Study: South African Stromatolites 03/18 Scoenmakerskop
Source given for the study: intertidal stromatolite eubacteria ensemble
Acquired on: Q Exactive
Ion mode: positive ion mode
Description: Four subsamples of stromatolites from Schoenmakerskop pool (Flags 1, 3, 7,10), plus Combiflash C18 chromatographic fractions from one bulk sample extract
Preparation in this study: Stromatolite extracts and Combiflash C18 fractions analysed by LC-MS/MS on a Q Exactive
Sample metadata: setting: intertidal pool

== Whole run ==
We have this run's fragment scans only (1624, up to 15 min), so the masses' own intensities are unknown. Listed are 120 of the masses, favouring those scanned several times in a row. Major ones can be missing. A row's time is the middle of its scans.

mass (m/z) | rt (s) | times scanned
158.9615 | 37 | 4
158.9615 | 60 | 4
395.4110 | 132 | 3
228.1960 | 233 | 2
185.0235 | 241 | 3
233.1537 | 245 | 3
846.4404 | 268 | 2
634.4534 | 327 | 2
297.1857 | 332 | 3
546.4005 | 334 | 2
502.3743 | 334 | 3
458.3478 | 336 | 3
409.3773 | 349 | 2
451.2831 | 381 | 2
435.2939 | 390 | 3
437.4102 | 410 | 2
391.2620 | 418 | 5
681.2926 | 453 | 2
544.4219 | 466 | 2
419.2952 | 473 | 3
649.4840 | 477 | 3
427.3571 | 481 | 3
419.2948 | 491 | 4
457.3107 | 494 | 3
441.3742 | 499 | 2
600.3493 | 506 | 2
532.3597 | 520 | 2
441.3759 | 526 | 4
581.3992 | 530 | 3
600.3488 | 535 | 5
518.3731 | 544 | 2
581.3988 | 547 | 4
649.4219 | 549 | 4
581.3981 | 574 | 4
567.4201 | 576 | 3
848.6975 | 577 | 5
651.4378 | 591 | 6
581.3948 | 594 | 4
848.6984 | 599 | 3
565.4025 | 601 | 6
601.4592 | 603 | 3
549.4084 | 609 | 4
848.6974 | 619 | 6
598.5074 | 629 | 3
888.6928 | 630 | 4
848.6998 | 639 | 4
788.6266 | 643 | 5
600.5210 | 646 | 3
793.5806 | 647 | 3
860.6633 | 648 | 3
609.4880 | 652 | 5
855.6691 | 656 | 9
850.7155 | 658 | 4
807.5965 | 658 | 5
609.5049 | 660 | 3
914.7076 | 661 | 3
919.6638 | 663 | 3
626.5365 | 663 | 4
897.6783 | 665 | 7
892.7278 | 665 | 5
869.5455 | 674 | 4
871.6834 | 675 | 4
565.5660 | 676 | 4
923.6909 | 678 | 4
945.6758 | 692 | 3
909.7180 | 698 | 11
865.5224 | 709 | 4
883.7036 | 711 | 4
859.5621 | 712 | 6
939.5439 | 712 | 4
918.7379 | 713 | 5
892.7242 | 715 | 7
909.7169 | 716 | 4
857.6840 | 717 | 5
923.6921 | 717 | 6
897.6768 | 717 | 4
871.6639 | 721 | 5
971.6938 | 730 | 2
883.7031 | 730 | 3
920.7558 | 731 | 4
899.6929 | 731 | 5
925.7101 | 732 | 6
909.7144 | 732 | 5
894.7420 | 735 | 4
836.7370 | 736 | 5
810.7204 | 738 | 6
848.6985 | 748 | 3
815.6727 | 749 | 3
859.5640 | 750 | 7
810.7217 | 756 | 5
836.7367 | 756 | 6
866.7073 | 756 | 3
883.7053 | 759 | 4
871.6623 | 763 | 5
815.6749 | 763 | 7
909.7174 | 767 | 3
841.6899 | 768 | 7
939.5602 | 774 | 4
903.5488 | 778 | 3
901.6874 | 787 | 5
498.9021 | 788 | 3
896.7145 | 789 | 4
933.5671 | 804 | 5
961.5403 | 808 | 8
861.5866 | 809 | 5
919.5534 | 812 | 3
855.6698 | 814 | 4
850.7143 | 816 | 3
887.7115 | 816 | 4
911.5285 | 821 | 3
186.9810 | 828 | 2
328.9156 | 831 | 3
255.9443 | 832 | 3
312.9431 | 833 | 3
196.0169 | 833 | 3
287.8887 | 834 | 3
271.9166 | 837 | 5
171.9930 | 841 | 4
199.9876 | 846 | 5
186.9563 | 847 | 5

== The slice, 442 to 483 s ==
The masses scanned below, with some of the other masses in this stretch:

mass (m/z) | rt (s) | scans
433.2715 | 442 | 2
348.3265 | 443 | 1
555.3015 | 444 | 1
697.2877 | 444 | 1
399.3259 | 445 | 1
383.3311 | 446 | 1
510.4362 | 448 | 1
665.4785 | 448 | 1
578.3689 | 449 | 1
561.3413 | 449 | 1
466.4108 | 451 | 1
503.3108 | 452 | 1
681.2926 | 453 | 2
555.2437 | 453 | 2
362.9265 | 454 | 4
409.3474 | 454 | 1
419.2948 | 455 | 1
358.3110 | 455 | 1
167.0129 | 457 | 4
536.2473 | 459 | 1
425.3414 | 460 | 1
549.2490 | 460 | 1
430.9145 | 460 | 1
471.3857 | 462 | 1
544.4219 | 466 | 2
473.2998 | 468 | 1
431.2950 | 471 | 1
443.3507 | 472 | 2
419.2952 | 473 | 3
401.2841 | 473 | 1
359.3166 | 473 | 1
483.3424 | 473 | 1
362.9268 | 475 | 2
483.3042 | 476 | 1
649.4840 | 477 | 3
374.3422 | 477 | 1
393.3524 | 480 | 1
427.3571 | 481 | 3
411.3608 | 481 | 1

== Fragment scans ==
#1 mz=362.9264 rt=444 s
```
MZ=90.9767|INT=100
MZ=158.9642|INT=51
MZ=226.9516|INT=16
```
Reads as salt cluster ion.

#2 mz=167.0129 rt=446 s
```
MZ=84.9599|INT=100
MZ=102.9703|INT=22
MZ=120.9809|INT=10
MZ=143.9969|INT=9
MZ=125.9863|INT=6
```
Reads as inorganic or metal-containing ion.

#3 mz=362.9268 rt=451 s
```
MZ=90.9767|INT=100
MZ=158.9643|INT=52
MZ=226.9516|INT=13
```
Reads as salt cluster ion.

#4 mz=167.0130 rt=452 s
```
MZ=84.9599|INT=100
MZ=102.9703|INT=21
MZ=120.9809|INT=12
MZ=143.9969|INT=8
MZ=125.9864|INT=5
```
Reads as inorganic or metal-containing ion.

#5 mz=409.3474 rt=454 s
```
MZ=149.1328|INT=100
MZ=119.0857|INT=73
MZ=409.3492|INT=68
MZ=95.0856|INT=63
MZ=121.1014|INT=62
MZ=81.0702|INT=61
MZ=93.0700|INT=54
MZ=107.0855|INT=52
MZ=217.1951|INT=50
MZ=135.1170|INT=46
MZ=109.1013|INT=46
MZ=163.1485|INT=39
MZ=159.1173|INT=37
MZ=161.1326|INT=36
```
Composition C29H45O+; not identified further.
Peak assignments: 409.3492: C29H45O+ (precursor); 217.1951: C16H25+; 163.1485: C12H19+; 161.1326: C12H17+; 159.1173: C12H15+; 149.1328: C11H17+; 135.1170: C10H15+; 121.1014: C9H13+; 119.0857: C9H11+; 109.1013: C8H13+; 107.0855: C8H11+; 95.0856: C7H11+; 93.0700: C7H9+; 81.0702: C6H9+

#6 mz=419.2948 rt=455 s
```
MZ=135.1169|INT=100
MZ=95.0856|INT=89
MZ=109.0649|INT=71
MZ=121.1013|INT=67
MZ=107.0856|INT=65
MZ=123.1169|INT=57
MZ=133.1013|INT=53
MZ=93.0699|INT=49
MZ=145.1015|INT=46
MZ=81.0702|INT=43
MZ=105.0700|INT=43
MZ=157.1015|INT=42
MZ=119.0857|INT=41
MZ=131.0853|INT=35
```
Composition C29H39O2+; not identified further.
Peak assignments: 157.1015: C12H13+; 145.1015: C11H13+; 135.1169: C10H15+; 133.1013: C10H13+; 131.0853: C10H11+; 123.1169: C9H15+; 121.1013: C9H13+; 119.0857: C9H11+; 109.0649: C7H9O+; 107.0856: C8H11+; 105.0700: C8H9+; 95.0856: C7H11+; 93.0699: C7H9+; 81.0702: C6H9+

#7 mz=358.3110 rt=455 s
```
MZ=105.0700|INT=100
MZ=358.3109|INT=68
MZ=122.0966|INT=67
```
Ion C24H40NO+, likely [M+H]+ of C24H39NO; structure open.
Peak assignments: 358.3109: C24H40NO+ (precursor); 122.0966: C8H12N+; 105.0700: C8H9+

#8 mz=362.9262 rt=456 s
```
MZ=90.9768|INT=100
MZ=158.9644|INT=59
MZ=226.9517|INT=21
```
Reads as salt cluster ion.

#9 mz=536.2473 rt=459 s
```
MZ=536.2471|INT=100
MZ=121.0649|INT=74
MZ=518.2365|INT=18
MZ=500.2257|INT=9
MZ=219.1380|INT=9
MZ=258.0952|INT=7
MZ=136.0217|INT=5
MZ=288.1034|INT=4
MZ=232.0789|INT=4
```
Precursor loses H2O to 518.2365, 2 H2O to 500.2257. By mass alone: 121.0649 C8H9O+.

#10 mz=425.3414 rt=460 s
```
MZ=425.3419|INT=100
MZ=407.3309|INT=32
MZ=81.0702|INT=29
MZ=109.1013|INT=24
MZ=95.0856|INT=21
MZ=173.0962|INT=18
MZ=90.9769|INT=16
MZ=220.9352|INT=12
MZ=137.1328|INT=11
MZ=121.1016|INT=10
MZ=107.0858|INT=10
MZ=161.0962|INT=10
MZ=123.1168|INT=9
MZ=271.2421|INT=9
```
Composition C29H45O2+; not identified further.
Peak assignments: 425.3419: C29H45O2+ (precursor); 407.3309: C29H43O+; 271.2421: C20H31+; 173.0962: C12H13O+; 161.0962: C11H13O+; 137.1328: C10H17+; 123.1168: C9H15+; 121.1016: C9H13+; 109.1013: C8H13+; 107.0858: C8H11+; 95.0856: C7H11+; 81.0702: C6H9+

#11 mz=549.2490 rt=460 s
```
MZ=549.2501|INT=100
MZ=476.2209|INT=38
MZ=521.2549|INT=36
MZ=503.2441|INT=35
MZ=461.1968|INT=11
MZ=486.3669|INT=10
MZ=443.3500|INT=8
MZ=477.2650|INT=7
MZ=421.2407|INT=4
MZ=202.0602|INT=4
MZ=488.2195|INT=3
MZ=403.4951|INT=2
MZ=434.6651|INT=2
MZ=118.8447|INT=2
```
Precursor loses CO to 521.2549, CH2O2 to 503.2441. Ranked ion formulas (unconfirmed): C33H33N4O4+ 0.10.

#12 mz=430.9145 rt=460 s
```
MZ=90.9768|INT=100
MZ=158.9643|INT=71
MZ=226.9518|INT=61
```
Reads as salt cluster ion.

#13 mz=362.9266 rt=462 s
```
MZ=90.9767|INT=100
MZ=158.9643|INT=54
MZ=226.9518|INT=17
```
Reads as salt cluster ion.

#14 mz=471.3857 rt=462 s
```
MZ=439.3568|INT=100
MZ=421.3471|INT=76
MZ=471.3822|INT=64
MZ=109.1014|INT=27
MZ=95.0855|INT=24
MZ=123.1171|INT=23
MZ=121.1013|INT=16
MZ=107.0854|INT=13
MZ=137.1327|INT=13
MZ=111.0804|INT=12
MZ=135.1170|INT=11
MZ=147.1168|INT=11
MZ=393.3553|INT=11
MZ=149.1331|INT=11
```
By mass alone: 149.1331 C11H17+, 147.1168 C11H15+, 137.1327 C10H17+, 135.1170 C10H15+, 123.1171 C9H15+, 121.1013 C9H13+, 111.0804 C7H11O+, 109.1014 C8H13+, 107.0854 C8H11+, 95.0855 C7H11+.

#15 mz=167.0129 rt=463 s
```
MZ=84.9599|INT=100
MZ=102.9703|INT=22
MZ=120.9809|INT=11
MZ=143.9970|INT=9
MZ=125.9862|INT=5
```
Reads as inorganic or metal-containing ion.

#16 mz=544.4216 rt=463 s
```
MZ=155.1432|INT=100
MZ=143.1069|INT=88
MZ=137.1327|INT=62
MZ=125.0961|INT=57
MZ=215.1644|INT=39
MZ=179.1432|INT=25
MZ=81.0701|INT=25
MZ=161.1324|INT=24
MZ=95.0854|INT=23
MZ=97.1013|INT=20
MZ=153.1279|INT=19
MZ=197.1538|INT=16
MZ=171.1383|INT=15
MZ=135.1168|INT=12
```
Ion C30H58NO7+, likely [M+NH4]+ of C30H54O7; structure open.
Peak assignments: 215.1644: C12H23O3+; 197.1538: C12H21O2+; 179.1432: C12H19O+; 171.1383: C10H19O2+; 161.1324: C12H17+; 155.1432: C10H19O+; 153.1279: C10H17O+; 143.1069: C8H15O2+; 137.1327: C10H17+; 135.1168: C10H15+; 125.0961: C8H13O+; 97.1013: C7H13+; 95.0854: C7H11+; 81.0701: C6H9+

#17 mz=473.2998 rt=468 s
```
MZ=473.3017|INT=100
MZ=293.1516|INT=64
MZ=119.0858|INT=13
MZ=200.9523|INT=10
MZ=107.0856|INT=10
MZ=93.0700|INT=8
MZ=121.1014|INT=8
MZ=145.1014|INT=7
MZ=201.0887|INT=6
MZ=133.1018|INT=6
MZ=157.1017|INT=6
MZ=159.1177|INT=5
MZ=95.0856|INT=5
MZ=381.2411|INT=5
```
By mass alone: 157.1017 C12H13+, 145.1014 C11H13+, 133.1018 C10H13+, 121.1014 C9H13+, 119.0858 C9H11+, 107.0856 C8H11+, 95.0856 C7H11+, 93.0700 C7H9+.

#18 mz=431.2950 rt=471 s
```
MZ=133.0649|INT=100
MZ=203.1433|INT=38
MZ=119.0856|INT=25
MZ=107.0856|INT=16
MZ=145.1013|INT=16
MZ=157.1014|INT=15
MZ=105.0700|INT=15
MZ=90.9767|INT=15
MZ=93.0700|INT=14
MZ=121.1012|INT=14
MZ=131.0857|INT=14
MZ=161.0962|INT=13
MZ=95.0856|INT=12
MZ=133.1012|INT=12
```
Ion C30H39O2+, likely [M+H]+ of C30H38O2; structure open.
Peak assignments: 203.1433: C14H19O+; 161.0962: C11H13O+; 157.1014: C12H13+; 145.1013: C11H13+; 133.1012: C10H13+; 133.0649: C9H9O+; 131.0857: C10H11+; 121.1012: C9H13+; 119.0856: C9H11+; 107.0856: C8H11+; 105.0700: C8H9+; 95.0856: C7H11+; 93.0700: C7H9+
Candidates for C30H38O2 [M+H]+, with the chance of each: CC(C=O)=CC=CC(C)=CC=CC=C(C)C=CC=C(C)C=CC1=C(C)C(=O)CCC1(C)C (in silico) (0.14); something else (0.86)

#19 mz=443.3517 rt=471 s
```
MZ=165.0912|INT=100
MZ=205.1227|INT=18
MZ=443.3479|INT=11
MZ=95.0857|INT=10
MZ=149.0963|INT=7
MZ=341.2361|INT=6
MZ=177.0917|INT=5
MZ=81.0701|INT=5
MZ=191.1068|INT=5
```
Composition C29H47O3+; not identified further.
Peak assignments: 443.3479: C29H47O3+ (precursor); 205.1227: C13H17O2+; 191.1068: C12H15O2+; 177.0917: C11H13O2+; 165.0912: C10H13O2+; 149.0963: C10H13O+; 95.0857: C7H11+; 81.0701: C6H9+

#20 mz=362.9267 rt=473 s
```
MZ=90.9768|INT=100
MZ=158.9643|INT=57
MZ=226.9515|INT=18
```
Reads as salt cluster ion.

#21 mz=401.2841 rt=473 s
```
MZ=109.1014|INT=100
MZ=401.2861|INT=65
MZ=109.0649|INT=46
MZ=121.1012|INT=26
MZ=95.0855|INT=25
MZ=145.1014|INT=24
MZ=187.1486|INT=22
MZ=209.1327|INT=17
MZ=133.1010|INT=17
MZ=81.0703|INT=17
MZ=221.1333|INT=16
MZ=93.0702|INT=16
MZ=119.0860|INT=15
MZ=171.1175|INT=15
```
Composition C29H37O+; not identified further. Another ion of the same compound would help confirm this.
Peak assignments: 401.2861: C29H37O+ (precursor); 221.1333: C17H17+; 209.1327: C16H17+; 187.1486: C14H19+; 171.1175: C13H15+; 145.1014: C11H13+; 133.1010: C10H13+; 121.1012: C9H13+; 119.0860: C9H11+; 109.1014: C8H13+; 109.0649: C7H9O+; 95.0855: C7H11+; 93.0702: C7H9+; 81.0703: C6H9+

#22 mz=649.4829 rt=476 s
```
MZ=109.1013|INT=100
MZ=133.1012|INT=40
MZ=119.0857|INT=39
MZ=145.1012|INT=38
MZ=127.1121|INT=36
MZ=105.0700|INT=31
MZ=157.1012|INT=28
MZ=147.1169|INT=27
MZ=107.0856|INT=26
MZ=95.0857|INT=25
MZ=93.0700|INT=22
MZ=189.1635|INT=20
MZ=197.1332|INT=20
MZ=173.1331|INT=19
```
Ranked ion formulas (unconfirmed): C42H65O5+ 0.71; C35H70O8P+ 0.12. Assuming C42H65O5+: fragments: 197.1332 C15H17+, 189.1635 C14H21+, 173.1331 C13H17+, 157.1012 C12H13+, 147.1169 C11H15+, 145.1012 C11H13+, 133.1012 C10H13+, 127.1121 C8H15O+, 119.0857 C9H11+, 109.1013 C8H13+, 107.0856 C8H11+, 105.0700 C8H9+, 95.0857 C7H11+, 93.0700 C7H9+.

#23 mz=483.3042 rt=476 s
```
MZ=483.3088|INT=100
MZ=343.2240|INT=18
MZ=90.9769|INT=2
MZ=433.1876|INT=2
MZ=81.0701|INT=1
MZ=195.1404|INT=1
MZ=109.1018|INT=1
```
By mass alone: 109.1018 C8H13+, 81.0701 C6H9+.

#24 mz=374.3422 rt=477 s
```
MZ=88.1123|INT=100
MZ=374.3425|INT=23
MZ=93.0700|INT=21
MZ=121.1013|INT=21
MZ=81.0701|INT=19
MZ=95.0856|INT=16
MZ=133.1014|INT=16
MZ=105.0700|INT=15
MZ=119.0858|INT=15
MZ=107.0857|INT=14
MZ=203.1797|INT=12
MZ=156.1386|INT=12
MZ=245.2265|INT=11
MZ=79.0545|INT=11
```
Ion C25H44NO+, likely [M+H]+ of C25H43NO; structure open.
Peak assignments: 374.3425: C25H44NO+ (precursor); 245.2265: C18H29+; 203.1797: C15H23+; 156.1386: C9H18NO+; 133.1014: C10H13+; 121.1013: C9H13+; 119.0858: C9H11+; 107.0857: C8H11+; 105.0700: C8H9+; 95.0856: C7H11+; 93.0700: C7H9+; 88.1123: C5H14N+; 81.0701: C6H9+; 79.0545: C6H7+
Candidates for C25H43NO [M+H]+, with the chance of each: CCCCC=CCC=CCC=CCC=CCCCCC(=O)NCCCCC (in silico) (0.17); something else (0.83)

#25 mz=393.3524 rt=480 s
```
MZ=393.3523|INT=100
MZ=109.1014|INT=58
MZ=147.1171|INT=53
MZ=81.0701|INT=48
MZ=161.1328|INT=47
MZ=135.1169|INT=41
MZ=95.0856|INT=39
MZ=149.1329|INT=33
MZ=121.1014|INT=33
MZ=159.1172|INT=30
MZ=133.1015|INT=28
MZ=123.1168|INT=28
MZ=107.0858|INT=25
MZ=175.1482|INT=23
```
Ion formula probably C29H45+.
Peak assignments: 393.3523: C29H45+ (precursor); 175.1482: C13H19+; 161.1328: C12H17+; 159.1172: C12H15+; 149.1329: C11H17+; 147.1171: C11H15+; 135.1169: C10H15+; 133.1015: C10H13+; 123.1168: C9H15+; 121.1014: C9H13+; 109.1014: C8H13+; 107.0858: C8H11+; 95.0856: C7H11+; 81.0701: C6H9+

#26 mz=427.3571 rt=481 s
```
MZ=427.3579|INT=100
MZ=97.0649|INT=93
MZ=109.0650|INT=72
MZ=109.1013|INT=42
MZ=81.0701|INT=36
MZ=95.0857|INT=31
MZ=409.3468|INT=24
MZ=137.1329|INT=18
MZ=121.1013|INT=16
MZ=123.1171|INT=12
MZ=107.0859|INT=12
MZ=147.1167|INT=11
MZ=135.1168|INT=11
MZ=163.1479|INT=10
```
Ion C29H47O2+, likely [M+H]+ of C29H46O2; structure open.
Peak assignments: 427.3579: C29H47O2+ (precursor); 409.3468: C29H45O+; 163.1479: C12H19+; 147.1167: C11H15+; 137.1329: C10H17+; 135.1168: C10H15+; 123.1171: C9H15+; 121.1013: C9H13+; 109.1013: C8H13+; 109.0650: C7H9O+; 107.0859: C8H11+; 97.0649: C6H9O+; 95.0857: C7H11+; 81.0701: C6H9+
Candidates for C29H46O2 [M+H]+, with the chance of each: CCC(C=CC(C)C1CCC2C3CCC4=CC(=O)CCC4(C)C3CCC12C)C(C)CO (0.07); C=CC(O)(CCC(C)C1CCC2C3CCC4=CC(=O)CCC4(C)C3CCC12C)C(C)C (0.04); something else (0.89)

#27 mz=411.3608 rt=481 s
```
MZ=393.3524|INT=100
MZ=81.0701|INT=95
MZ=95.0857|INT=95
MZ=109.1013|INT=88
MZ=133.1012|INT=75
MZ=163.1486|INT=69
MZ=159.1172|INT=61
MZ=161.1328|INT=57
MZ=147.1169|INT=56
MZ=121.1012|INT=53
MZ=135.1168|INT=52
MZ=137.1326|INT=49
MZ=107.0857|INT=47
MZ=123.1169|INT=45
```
Composition C29H47O+; not identified further.
Peak assignments: 393.3524: C29H45+; 163.1486: C12H19+; 161.1328: C12H17+; 159.1172: C12H15+; 147.1169: C11H15+; 137.1326: C10H17+; 135.1168: C10H15+; 133.1012: C10H13+; 123.1169: C9H15+; 121.1012: C9H13+; 109.1013: C8H13+; 107.0857: C8H11+; 95.0857: C7H11+; 81.0701: C6H9+

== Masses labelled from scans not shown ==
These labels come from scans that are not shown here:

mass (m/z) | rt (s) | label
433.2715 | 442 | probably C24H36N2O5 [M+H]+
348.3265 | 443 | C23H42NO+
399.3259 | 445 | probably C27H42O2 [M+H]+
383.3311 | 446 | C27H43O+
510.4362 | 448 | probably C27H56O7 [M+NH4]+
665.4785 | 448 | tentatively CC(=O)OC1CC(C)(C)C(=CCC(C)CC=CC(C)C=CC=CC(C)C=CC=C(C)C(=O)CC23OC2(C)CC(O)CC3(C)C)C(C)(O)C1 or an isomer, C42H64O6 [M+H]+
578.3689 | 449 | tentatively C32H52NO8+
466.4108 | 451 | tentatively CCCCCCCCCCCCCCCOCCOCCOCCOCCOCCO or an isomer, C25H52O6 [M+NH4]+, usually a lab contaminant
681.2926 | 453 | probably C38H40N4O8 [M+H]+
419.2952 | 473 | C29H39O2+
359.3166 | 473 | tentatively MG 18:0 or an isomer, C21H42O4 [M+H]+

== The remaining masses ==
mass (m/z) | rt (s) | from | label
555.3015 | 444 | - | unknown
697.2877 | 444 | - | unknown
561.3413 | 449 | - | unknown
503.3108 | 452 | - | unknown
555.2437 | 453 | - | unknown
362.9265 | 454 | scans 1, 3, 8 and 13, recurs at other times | probably a salt cluster ion (perhaps background, or a peak's tail)
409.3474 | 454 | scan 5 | C29H45O+
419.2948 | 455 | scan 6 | C29H39O2+
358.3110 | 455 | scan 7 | probably C24H39NO [M+H]+
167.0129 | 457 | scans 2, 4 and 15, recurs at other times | probably an inorganic or metal-containing ion (perhaps background, or a peak's tail)
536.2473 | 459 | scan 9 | unknown
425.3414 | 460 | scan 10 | C29H45O2+
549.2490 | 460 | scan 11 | unknown
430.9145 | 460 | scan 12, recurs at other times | probably a salt cluster ion (perhaps background, or a peak's tail)
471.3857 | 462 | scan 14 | unknown
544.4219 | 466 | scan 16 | probably C30H54O7 [M+NH4]+
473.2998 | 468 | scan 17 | unknown
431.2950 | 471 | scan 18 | probably C30H38O2 [M+H]+
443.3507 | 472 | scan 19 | C29H47O3+
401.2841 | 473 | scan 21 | probably C29H37O+
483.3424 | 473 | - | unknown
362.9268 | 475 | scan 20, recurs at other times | probably a salt cluster ion (perhaps background, or a peak's tail)
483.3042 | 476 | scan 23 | unknown
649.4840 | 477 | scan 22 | unknown
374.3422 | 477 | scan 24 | probably C25H43NO [M+H]+
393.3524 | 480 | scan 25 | tentatively C29H45+
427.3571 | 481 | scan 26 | probably C29H46O2 [M+H]+
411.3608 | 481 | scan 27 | C29H47O+